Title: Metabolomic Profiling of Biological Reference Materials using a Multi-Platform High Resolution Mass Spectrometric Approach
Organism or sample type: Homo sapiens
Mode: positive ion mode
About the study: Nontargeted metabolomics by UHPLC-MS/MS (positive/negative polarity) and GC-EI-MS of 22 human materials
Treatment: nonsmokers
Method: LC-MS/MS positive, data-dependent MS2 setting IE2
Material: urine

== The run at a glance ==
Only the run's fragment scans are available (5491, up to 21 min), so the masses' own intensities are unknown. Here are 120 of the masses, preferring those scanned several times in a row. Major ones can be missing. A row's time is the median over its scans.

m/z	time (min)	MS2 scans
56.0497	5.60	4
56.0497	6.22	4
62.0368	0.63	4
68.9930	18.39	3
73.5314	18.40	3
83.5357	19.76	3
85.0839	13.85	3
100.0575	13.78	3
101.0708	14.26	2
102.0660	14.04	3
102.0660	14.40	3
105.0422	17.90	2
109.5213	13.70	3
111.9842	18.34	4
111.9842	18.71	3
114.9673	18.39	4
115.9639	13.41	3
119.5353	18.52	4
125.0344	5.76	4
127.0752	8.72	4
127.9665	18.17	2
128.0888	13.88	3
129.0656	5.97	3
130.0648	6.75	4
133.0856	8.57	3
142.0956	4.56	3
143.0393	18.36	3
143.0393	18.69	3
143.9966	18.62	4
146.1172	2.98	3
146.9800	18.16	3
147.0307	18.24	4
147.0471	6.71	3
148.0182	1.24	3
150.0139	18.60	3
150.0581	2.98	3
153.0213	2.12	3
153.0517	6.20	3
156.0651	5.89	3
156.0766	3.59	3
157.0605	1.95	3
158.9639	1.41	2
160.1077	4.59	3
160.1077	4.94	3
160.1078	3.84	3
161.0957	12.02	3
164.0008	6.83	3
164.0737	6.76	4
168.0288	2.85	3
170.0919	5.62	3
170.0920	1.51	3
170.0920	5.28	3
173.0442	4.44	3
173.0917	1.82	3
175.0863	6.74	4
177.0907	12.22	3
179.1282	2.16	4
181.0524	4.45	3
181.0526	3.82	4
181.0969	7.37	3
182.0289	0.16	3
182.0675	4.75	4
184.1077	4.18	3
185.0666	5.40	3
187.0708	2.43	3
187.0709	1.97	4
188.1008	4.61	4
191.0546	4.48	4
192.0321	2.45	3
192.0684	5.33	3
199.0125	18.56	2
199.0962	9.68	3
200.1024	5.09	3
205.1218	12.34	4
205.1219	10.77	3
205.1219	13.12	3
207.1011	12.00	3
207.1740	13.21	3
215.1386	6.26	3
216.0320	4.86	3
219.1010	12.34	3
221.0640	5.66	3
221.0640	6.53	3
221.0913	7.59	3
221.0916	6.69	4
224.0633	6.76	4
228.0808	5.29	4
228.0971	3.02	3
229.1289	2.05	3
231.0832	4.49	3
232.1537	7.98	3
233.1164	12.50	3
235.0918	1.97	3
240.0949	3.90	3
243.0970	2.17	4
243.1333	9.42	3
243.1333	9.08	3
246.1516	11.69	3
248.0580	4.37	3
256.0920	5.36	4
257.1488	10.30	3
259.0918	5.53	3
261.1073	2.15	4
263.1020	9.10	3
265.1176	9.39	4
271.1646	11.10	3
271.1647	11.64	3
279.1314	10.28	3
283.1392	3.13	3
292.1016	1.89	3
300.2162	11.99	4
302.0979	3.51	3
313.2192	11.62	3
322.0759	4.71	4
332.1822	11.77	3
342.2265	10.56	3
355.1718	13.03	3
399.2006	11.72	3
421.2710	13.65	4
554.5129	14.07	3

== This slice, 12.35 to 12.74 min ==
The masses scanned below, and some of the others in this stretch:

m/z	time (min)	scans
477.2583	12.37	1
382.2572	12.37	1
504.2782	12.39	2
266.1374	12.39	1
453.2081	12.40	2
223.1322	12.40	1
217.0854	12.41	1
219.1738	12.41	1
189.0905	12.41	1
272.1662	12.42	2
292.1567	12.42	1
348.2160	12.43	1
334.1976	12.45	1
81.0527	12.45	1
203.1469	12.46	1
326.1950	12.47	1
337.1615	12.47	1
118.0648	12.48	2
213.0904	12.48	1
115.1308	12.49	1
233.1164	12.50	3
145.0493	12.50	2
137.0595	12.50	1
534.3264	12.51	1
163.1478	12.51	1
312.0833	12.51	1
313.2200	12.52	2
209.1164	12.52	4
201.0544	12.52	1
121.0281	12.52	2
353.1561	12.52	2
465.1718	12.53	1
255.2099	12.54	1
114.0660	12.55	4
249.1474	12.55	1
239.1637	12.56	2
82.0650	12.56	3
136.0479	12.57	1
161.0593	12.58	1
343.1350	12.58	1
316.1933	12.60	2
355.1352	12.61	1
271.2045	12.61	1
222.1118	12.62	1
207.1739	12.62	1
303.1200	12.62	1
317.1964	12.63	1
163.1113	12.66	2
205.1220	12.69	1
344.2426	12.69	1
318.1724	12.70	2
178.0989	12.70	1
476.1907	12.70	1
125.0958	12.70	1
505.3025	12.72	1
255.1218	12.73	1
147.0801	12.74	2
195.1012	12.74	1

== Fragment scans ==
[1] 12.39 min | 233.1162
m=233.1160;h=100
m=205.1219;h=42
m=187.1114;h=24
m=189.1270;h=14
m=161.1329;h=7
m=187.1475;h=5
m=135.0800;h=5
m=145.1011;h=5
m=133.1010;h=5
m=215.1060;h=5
Ion formula C14H17O3+; adduct and structure open. (p = 1.00).
Peaks: 133.1010 C10H13+ (C4H4O3 lost); 135.0800 C9H11O+ (C5H6O2 lost); 145.1011 C11H13+ (C3H4O3 lost); 161.1329 C12H17+ (C2O3 lost); 187.1114 C13H15O+ (CH2O2 lost); 189.1270 C13H17O+ (CO2 lost); 205.1219 C13H17O2+ (CO lost); 215.1060 C14H15O2+ (H2O lost); 233.1160 C14H17O3+ (precursor)

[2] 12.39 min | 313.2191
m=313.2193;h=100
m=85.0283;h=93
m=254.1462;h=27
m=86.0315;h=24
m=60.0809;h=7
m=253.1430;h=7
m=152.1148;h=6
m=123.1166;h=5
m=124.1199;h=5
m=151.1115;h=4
Precursor loses C3H9N to 254.1462. Fragments with one fitting formula: 123.1166 C9H15+, 85.0283 C4H5O2+, 60.0809 C3H10N+. Often a marker: 85.0283 (the acylcarnitine marker); isomers are possible.

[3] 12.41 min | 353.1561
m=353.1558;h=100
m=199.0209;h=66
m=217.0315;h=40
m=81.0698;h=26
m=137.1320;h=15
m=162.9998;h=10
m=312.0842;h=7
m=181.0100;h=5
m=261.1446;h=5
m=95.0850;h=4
Likely formula C16H26O7 ([M+Na]+, ion C16H26NaO7+). (p = 0.96).
Peaks: 81.0698 C6H9+; 95.0850 C7H11+; 137.1320 C10H17+; 162.9998 C6H4NaO4+ (C10H22O3 lost); 181.0100 C6H6NaO5+ (C10H20O2 lost); 199.0209 C6H8NaO6+ (C10H18O lost); 217.0315 C6H10NaO7+ (C10H16 lost); 353.1558 C16H26NaO7+ (precursor)
Possible structures for C16H26O7 [M+Na]+ (probability): CC1(C)C2CCC1(C)C(OC1OC(C(=O)O)C(O)C(O)C1O)C2, p=0.13; other, p=0.87

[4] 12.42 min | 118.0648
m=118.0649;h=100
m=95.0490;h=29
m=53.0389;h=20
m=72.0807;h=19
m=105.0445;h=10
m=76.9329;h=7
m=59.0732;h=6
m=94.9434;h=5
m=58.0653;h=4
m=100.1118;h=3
Ion formula C8H8N+; adduct and structure open.

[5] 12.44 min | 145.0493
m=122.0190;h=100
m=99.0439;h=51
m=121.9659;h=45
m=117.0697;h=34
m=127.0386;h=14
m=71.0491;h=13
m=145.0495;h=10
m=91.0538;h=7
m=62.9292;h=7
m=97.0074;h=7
Ion formula C6H9O4+; adduct and structure open. Some main peaks are unassigned, so the spectrum may be mixed.

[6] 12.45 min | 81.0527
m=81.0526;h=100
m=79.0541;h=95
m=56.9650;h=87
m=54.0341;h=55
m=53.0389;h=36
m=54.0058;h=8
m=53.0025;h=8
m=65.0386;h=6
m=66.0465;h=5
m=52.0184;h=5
Unknown.

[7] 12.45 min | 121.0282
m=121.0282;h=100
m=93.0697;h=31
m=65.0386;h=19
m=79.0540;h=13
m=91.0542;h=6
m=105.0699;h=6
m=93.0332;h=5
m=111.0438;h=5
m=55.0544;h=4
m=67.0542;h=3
Ion formula C7H5O2+; adduct and structure open.

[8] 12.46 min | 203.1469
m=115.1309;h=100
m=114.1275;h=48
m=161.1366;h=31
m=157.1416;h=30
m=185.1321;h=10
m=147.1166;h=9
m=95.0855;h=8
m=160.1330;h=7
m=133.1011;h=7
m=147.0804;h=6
Ion formula C10H20NO3+; adduct and structure open. What was isolated is the M+1 isotope of that ion.

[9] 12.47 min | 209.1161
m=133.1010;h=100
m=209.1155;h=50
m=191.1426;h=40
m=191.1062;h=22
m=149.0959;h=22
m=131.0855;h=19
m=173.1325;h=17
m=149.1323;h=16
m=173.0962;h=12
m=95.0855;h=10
Ion formula C12H17O3+; adduct and structure open. (p = 0.99).
Peaks: 95.0855 C7H11+ (C5H6O3 lost); 131.0855 C10H11+ (C2H6O3 lost); 133.1010 C10H13+ (C2H4O3 lost); 149.0959 C10H13O+ (C2H4O2 lost); 173.0962 C12H13O+ (2 H2O lost); 191.1062 C12H15O2+ (H2O lost); 209.1155 C12H17O3+ (precursor)

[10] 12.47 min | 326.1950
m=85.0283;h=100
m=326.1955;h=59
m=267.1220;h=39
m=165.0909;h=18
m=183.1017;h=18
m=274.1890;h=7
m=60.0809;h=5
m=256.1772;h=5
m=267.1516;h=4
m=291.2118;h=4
Fragments are those of a acylcarnitine. Mass fits CAR 10:3;O, C17H27NO5, as [M+H]+. The places of the oxygens and of any double bond are not determined.
Peaks: 60.0809 C3H10N+; 85.0283 C4H5O2+; 165.0909 C10H13O2+ (C7H15NO3 lost); 183.1017 C10H15O3+ (C7H13NO2 lost); 267.1220 C14H19O5+ (C3H9N lost); 326.1955 C17H28NO5+ (precursor)

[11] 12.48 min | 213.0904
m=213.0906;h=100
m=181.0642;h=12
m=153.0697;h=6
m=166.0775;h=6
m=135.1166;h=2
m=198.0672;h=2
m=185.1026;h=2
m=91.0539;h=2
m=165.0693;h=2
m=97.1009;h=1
Ion formula C14H13O2+; adduct and structure open. (p = 1.00).
Peaks: 91.0539 C7H7+ (C7H6O2 lost); 153.0697 C12H9+ (C2H4O2 lost); 165.0693 C13H9+ (CH4O2 lost); 166.0775 C13H10+•; 181.0642 C13H9O+ (CH4O lost); 198.0672 C13H10O2+•; 213.0906 C14H13O2+ (precursor)

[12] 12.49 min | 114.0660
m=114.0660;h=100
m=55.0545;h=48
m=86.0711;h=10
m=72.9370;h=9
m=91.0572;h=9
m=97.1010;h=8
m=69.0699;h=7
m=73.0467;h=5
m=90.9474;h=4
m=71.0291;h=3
Best ion formula, uncertain: C4H8N3O+.

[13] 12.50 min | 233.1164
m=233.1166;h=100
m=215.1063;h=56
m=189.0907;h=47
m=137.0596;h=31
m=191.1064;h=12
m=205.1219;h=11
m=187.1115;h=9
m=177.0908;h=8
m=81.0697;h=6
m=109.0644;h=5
Ion formula C14H17O3+; adduct and structure open. (p = 1.00).
Peaks: 81.0697 C6H9+ (C8H8O3 lost); 109.0644 C7H9O+ (C7H8O2 lost); 137.0596 C8H9O2+ (C6H8O lost); 177.0908 C11H13O2+ (C3H4O lost); 187.1115 C13H15O+ (CH2O2 lost); 189.0907 C12H13O2+ (C2H4O lost); 191.1064 C12H15O2+ (C2H2O lost); 205.1219 C13H17O2+ (CO lost); 215.1063 C14H15O2+ (H2O lost); 233.1166 C14H17O3+ (precursor)

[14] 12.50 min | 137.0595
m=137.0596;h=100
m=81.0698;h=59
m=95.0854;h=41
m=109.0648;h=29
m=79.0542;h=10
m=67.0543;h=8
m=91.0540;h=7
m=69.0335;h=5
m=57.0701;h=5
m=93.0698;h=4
Ion formula C8H9O2+; adduct and structure open. (p = 1.00).
Peaks: 67.0543 C5H7+ (C3H2O2 lost); 69.0335 C4H5O+ (C4H4O lost); 79.0542 C6H7+ (C2H2O2 lost); 81.0698 C6H9+ (C2O2 lost); 91.0540 C7H7+ (CH2O2 lost); 93.0698 C7H9+ (CO2 lost); 109.0648 C7H9O+ (CO lost); 137.0596 C8H9O2+ (precursor)

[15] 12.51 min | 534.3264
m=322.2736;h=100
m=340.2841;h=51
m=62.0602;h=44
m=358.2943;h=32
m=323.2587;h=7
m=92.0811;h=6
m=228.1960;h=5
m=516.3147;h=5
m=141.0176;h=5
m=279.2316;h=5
Likely formula C26H47NO10 ([M+H]+, ion C26H48NO10+). (p = 0.75).
Peaks: 62.0602 C2H8NO+; 141.0176 C6H5O4+; 228.1960 C13H26NO2+; 279.2316 C18H31O2+; 322.2736 C20H36NO2+; 323.2587 C20H35O3+; 340.2841 C20H38NO3+ (C6H10O7 lost); 358.2943 C20H40NO4+ (C6H8O6 lost); 516.3147 C26H46NO9+ (H2O lost)

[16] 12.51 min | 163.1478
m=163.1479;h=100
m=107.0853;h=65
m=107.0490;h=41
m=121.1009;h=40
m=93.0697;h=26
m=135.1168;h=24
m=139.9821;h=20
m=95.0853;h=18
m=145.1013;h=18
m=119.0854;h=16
Ion formula C12H19+; adduct and structure open. (p = 1.00).
Peaks: 93.0697 C7H9+ (C5H10 lost); 95.0853 C7H11+ (C5H8 lost); 107.0853 C8H11+ (C4H8 lost); 119.0854 C9H11+ (C3H8 lost); 121.1009 C9H13+ (C3H6 lost); 135.1168 C10H15+ (C2H4 lost); 163.1479 C12H19+ (precursor)

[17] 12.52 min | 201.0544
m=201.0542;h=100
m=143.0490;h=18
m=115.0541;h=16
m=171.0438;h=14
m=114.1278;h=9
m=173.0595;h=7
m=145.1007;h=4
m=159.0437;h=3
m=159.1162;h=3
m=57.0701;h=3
Ion formula C12H9O3+; adduct and structure open. (p = 1.00).
Peaks: 115.0541 C9H7+ (C3H2O3 lost); 143.0490 C10H7O+ (C2H2O2 lost); 159.0437 C10H7O2+ (C2H2O lost); 171.0438 C11H7O2+ (CH2O lost); 173.0595 C11H9O2+ (CO lost); 201.0542 C12H9O3+ (precursor)

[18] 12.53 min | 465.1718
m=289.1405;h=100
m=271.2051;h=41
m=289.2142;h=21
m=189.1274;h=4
Likely formula C21H30O10 ([M+Na]+, ion C21H30NaO10+). (p = 0.89).
Peaks: 189.1274 C13H17O+; 289.1405 C15H22NaO4+ (C6H8O6 lost)

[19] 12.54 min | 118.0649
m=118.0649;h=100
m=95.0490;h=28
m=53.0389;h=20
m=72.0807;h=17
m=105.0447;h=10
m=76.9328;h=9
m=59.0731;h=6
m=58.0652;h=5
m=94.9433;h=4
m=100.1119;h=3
Ion formula C8H8N+; adduct and structure open.

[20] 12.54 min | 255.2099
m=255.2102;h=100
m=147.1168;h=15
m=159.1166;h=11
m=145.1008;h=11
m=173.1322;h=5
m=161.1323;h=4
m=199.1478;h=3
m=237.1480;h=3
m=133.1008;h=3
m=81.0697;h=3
Ion formula C19H27+; adduct and structure open. (p = 1.00). Class: Steroids and steroid derivatives.
Peaks: 81.0697 C6H9+ (C13H18 lost); 133.1008 C10H13+ (C9H14 lost); 145.1008 C11H13+ (C8H14 lost); 147.1168 C11H15+ (C8H12 lost); 159.1166 C12H15+ (C7H12 lost); 161.1323 C12H17+ (C7H10 lost); 173.1322 C13H17+ (C6H10 lost); 199.1478 C15H19+ (C4H8 lost); 255.2102 C19H27+ (precursor)

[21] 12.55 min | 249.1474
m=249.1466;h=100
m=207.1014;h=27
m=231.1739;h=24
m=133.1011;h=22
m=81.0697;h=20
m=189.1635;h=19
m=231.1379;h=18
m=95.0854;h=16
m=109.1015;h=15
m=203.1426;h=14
Ion formula C15H21O3+; adduct and structure open. (p = 1.00).
Peaks: 81.0697 C6H9+ (C9H12O3 lost); 95.0854 C7H11+ (C8H10O3 lost); 109.1015 C8H13+ (C7H8O3 lost); 133.1011 C10H13+ (C5H8O3 lost); 203.1426 C14H19O+ (CH2O2 lost); 207.1014 C12H15O3+ (C3H6 lost); 231.1379 C15H19O2+ (H2O lost); 249.1466 C15H21O3+ (precursor)
Possible structures for C15H20O3 [M+H]+ (probability): Atractylenolide III, C=C1CCCC2(C)CC3(O)OC(=O)C(C)=C3CC12, p=0.07; Coriolopsin A, CC1CCC2C(=O)OC(=O)C2=C2CC(C)(C)CC21, p=0.03; other, p=0.90

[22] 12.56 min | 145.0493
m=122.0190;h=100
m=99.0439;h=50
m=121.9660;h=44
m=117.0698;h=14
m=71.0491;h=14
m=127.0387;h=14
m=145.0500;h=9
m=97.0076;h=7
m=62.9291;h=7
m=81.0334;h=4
Ion formula C6H9O4+; adduct and structure open. Some main peaks are unassigned, so the spectrum may be mixed.

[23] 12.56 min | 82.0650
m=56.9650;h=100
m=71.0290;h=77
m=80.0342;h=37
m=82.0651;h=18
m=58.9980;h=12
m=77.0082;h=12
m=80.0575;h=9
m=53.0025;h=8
Ion formula C5H8N+; adduct and structure open. This ion alone may not settle the call. Some main peaks are unassigned, so the spectrum may be mixed.

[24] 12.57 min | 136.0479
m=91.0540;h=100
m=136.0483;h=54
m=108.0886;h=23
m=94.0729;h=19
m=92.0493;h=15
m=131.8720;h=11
Unassigned.

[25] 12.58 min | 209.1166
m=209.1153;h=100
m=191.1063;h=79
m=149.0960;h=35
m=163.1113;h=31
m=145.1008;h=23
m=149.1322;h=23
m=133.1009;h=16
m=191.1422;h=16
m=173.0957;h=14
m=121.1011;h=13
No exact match. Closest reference: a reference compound, CC(C(=O)O)=C1CCC2(C)CCC(=O)C(C)C2C1=O ([M+H]+ 265.1434), shifted by -56.0262 (-C3H4O). (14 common, 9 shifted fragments) That gives C12H16O3 ([M+H]+). The link is tentative.
Peaks: 121.1011 C9H13+ (C3H4O3 lost); 133.1009 C10H13+ (C2H4O3 lost); 145.1008 C11H13+ (CH2O2 + H2O lost); 149.0960 C10H13O+ (C2H4O2 lost); 163.1113 C11H15O+ (CH2O2 lost); 173.0957 C12H13O+ (2 H2O lost); 191.1063 C12H15O2+ (H2O lost); 209.1153 C12H17O3+ (precursor)

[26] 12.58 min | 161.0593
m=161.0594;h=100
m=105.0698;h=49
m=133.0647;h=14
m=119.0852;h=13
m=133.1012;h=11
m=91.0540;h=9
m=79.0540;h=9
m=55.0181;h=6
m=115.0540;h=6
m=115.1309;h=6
Ion formula C10H9O2+; adduct and structure open. (p = 1.00).
Peaks: 55.0181 C3H3O+ (C7H6O lost); 79.0540 C6H7+ (C4H2O2 lost); 91.0540 C7H7+ (C3H2O2 lost); 105.0698 C8H9+ (C2O2 lost); 115.0540 C9H7+ (CH2O2 lost); 133.0647 C9H9O+ (CO lost); 161.0594 C10H9O2+ (precursor)

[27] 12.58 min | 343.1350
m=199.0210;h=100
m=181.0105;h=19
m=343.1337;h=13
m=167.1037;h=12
Likely formula C14H24O8 ([M+Na]+, ion C14H24NaO8+). (p = 0.99). Class: Organooxygen compounds.
Peaks: 167.1037 C8H16NaO2+ (C6H8O6 lost); 181.0105 C6H6NaO5+ (C8H18O3 lost); 199.0210 C6H8NaO6+ (C8H16O2 lost); 343.1337 C14H24NaO8+ (precursor)
Possible structures for C14H24O8 [M+Na]+ (probability): Valproic acid acyl-glucuronide, CCCC(CCC)C(=O)OC1OC(C(=O)O)C(O)C(O)C1O, p=0.16; Octanoylglucuronide, CCCCCCCC(=O)OC1OC(C(=O)O)C(O)C(O)C1O, p=0.04; CCCCC(CC)C(=O)OC1OC(C(=O)O)C(O)C(O)C1O, p=0.04; other, p=0.76

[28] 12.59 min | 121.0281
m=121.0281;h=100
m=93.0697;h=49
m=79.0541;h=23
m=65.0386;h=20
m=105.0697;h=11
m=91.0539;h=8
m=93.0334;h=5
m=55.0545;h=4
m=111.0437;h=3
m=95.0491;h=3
Ion formula C7H5O2+; adduct and structure open.

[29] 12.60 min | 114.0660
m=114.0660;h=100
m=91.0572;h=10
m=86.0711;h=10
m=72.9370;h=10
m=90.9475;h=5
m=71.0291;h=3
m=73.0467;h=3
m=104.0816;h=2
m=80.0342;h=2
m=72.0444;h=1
Best ion formula, uncertain: C4H8N3O+. This spectrum alone may not be enough to confirm it.

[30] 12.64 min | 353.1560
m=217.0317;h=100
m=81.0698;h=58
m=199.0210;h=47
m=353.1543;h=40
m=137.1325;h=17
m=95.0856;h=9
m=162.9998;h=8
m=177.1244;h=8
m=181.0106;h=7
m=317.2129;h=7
Likely formula C16H26O7 ([M+Na]+, ion C16H26NaO7+). (p = 0.96).
Peaks: 81.0698 C6H9+; 95.0856 C7H11+; 137.1325 C10H17+; 162.9998 C6H4NaO4+ (C10H22O3 lost); 177.1244 C10H18NaO+ (C6H8O6 lost); 181.0106 C6H6NaO5+ (C10H20O2 lost); 199.0210 C6H8NaO6+ (C10H18O lost); 217.0317 C6H10NaO7+ (C10H16 lost); 353.1543 C16H26NaO7+ (precursor)
Possible structures for C16H26O7 [M+Na]+ (probability): CC1(C)C2CCC1(C)C(OC1OC(C(=O)O)C(O)C(O)C1O)C2, p=0.13; other, p=0.87

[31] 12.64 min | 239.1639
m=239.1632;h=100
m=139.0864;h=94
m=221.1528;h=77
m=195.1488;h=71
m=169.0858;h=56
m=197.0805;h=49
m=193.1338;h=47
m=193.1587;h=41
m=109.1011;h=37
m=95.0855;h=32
Ion formula C14H23O3+; adduct and structure open. (p = 0.99).
Peaks: 95.0855 C7H11+ (C7H12O3 lost); 109.1011 C8H13+ (C6H10O3 lost); 169.0858 C9H13O3+ (C5H10 lost); 193.1587 C13H21O+ (CH2O2 lost); 221.1528 C14H21O2+ (H2O lost); 239.1632 C14H23O3+ (precursor)
Possible structures for C14H22O3 [M+H]+ (probability): 3,4-Dimethyl-5-pentyl-2-furanpropanoic acid, CCCCCc1oc(CCC(=O)O)c(C)c1C, p=0.24; other, p=0.76

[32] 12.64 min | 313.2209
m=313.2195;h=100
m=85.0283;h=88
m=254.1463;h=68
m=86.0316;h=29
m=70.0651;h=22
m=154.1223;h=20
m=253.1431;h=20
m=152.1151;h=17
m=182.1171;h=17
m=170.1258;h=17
Fragments with one fitting formula: 85.0283 C4H5O2+, 70.0651 C4H8N+. Often a marker: 70.0651 (proline immonium); isomers are possible.

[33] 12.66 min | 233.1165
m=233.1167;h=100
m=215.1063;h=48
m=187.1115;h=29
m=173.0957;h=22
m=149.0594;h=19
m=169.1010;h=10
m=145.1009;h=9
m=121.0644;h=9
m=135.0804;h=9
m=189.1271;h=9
Likely formula C14H16O3 ([M+H]+, ion C14H17O3+). (p = 0.73).
Peaks: 121.0644 C8H9O+ (C6H8O2 lost); 135.0804 C9H11O+ (C5H6O2 lost); 145.1009 C11H13+ (C3H4O3 lost); 149.0594 C9H9O2+ (C5H8O lost); 169.1010 C13H13+ (CH2O2 + H2O lost); 173.0957 C12H13O+ (C2H4O2 lost); 187.1115 C13H15O+ (CH2O2 lost); 189.1271 C13H17O+ (CO2 lost); 215.1063 C14H15O2+ (H2O lost); 233.1167 C14H17O3+ (precursor)

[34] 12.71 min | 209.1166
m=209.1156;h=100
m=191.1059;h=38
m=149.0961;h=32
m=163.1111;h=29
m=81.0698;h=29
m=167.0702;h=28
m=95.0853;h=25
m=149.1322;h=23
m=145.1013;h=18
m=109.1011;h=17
Ion formula C12H17O3+; adduct and structure open. (p = 0.99).
Peaks: 81.0698 C6H9+ (C6H8O3 lost); 95.0853 C7H11+ (C5H6O3 lost); 109.1011 C8H13+ (C4H4O3 lost); 145.1013 C11H13+ (CH2O2 + H2O lost); 149.0961 C10H13O+ (C2H4O2 lost); 163.1111 C11H15O+ (CH2O2 lost); 167.0702 C9H11O3+ (C3H6 lost); 191.1059 C12H15O2+ (H2O lost); 209.1156 C12H17O3+ (precursor)

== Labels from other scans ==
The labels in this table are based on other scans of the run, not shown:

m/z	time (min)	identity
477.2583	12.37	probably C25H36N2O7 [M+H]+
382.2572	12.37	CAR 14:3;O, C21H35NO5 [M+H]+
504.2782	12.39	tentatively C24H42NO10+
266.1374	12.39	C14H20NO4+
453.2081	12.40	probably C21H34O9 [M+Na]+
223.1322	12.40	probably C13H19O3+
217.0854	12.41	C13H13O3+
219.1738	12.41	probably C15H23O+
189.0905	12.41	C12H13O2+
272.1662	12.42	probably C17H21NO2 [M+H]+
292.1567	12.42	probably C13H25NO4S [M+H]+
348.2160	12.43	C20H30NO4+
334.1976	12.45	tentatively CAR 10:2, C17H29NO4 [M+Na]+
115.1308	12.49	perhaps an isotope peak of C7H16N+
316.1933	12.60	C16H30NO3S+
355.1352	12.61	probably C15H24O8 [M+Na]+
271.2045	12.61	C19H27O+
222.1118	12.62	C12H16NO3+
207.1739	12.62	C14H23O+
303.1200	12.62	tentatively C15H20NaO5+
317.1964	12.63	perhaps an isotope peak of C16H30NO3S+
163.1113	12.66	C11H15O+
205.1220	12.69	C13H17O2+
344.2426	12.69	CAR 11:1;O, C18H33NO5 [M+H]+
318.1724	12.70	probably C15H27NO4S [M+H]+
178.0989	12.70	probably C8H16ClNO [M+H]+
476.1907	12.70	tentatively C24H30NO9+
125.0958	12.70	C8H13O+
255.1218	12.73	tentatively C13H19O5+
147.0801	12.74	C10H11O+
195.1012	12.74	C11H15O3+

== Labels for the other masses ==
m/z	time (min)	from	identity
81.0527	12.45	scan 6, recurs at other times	no label (perhaps background, or a peak's tail)
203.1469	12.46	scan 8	perhaps an isotope peak of C10H20NO3+
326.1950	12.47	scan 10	CAR 10:3;O, C17H27NO5 [M+H]+
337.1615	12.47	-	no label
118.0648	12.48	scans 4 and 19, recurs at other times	probably C8H8N+ (perhaps background, or a peak's tail)
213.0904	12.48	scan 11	C14H13O2+
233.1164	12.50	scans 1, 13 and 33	probably C14H16O3 [M+H]+
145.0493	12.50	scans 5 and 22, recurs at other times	probably C6H9O4+ (the spectrum may be mixed) (perhaps background, or a peak's tail)
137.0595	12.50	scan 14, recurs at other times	C8H9O2+ (perhaps background, or a peak's tail)
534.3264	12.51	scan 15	probably C26H47NO10 [M+H]+
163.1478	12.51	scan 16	C12H19+
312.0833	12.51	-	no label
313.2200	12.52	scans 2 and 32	no label
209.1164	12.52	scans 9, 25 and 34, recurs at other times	probably C12H16O3 [M+H]+ (perhaps background, or a peak's tail)
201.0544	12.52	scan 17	C12H9O3+
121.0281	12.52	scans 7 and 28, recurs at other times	probably C7H5O2+ (perhaps background, or a peak's tail)
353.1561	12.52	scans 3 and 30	probably C16H26O7 [M+Na]+
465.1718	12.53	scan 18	probably C21H30O10 [M+Na]+
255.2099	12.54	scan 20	C19H27+
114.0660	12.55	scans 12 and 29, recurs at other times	tentatively C4H8N3O+ (perhaps background, or a peak's tail)
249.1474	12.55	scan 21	C15H21O3+
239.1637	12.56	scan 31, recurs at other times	C14H23O3+ (perhaps background, or a peak's tail)
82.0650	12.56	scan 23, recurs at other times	probably C5H8N+ (the spectrum may be mixed) (perhaps background, or a peak's tail)
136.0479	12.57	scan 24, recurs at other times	no label (perhaps background, or a peak's tail)
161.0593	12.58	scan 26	C10H9O2+
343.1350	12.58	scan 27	probably C14H24O8 [M+Na]+
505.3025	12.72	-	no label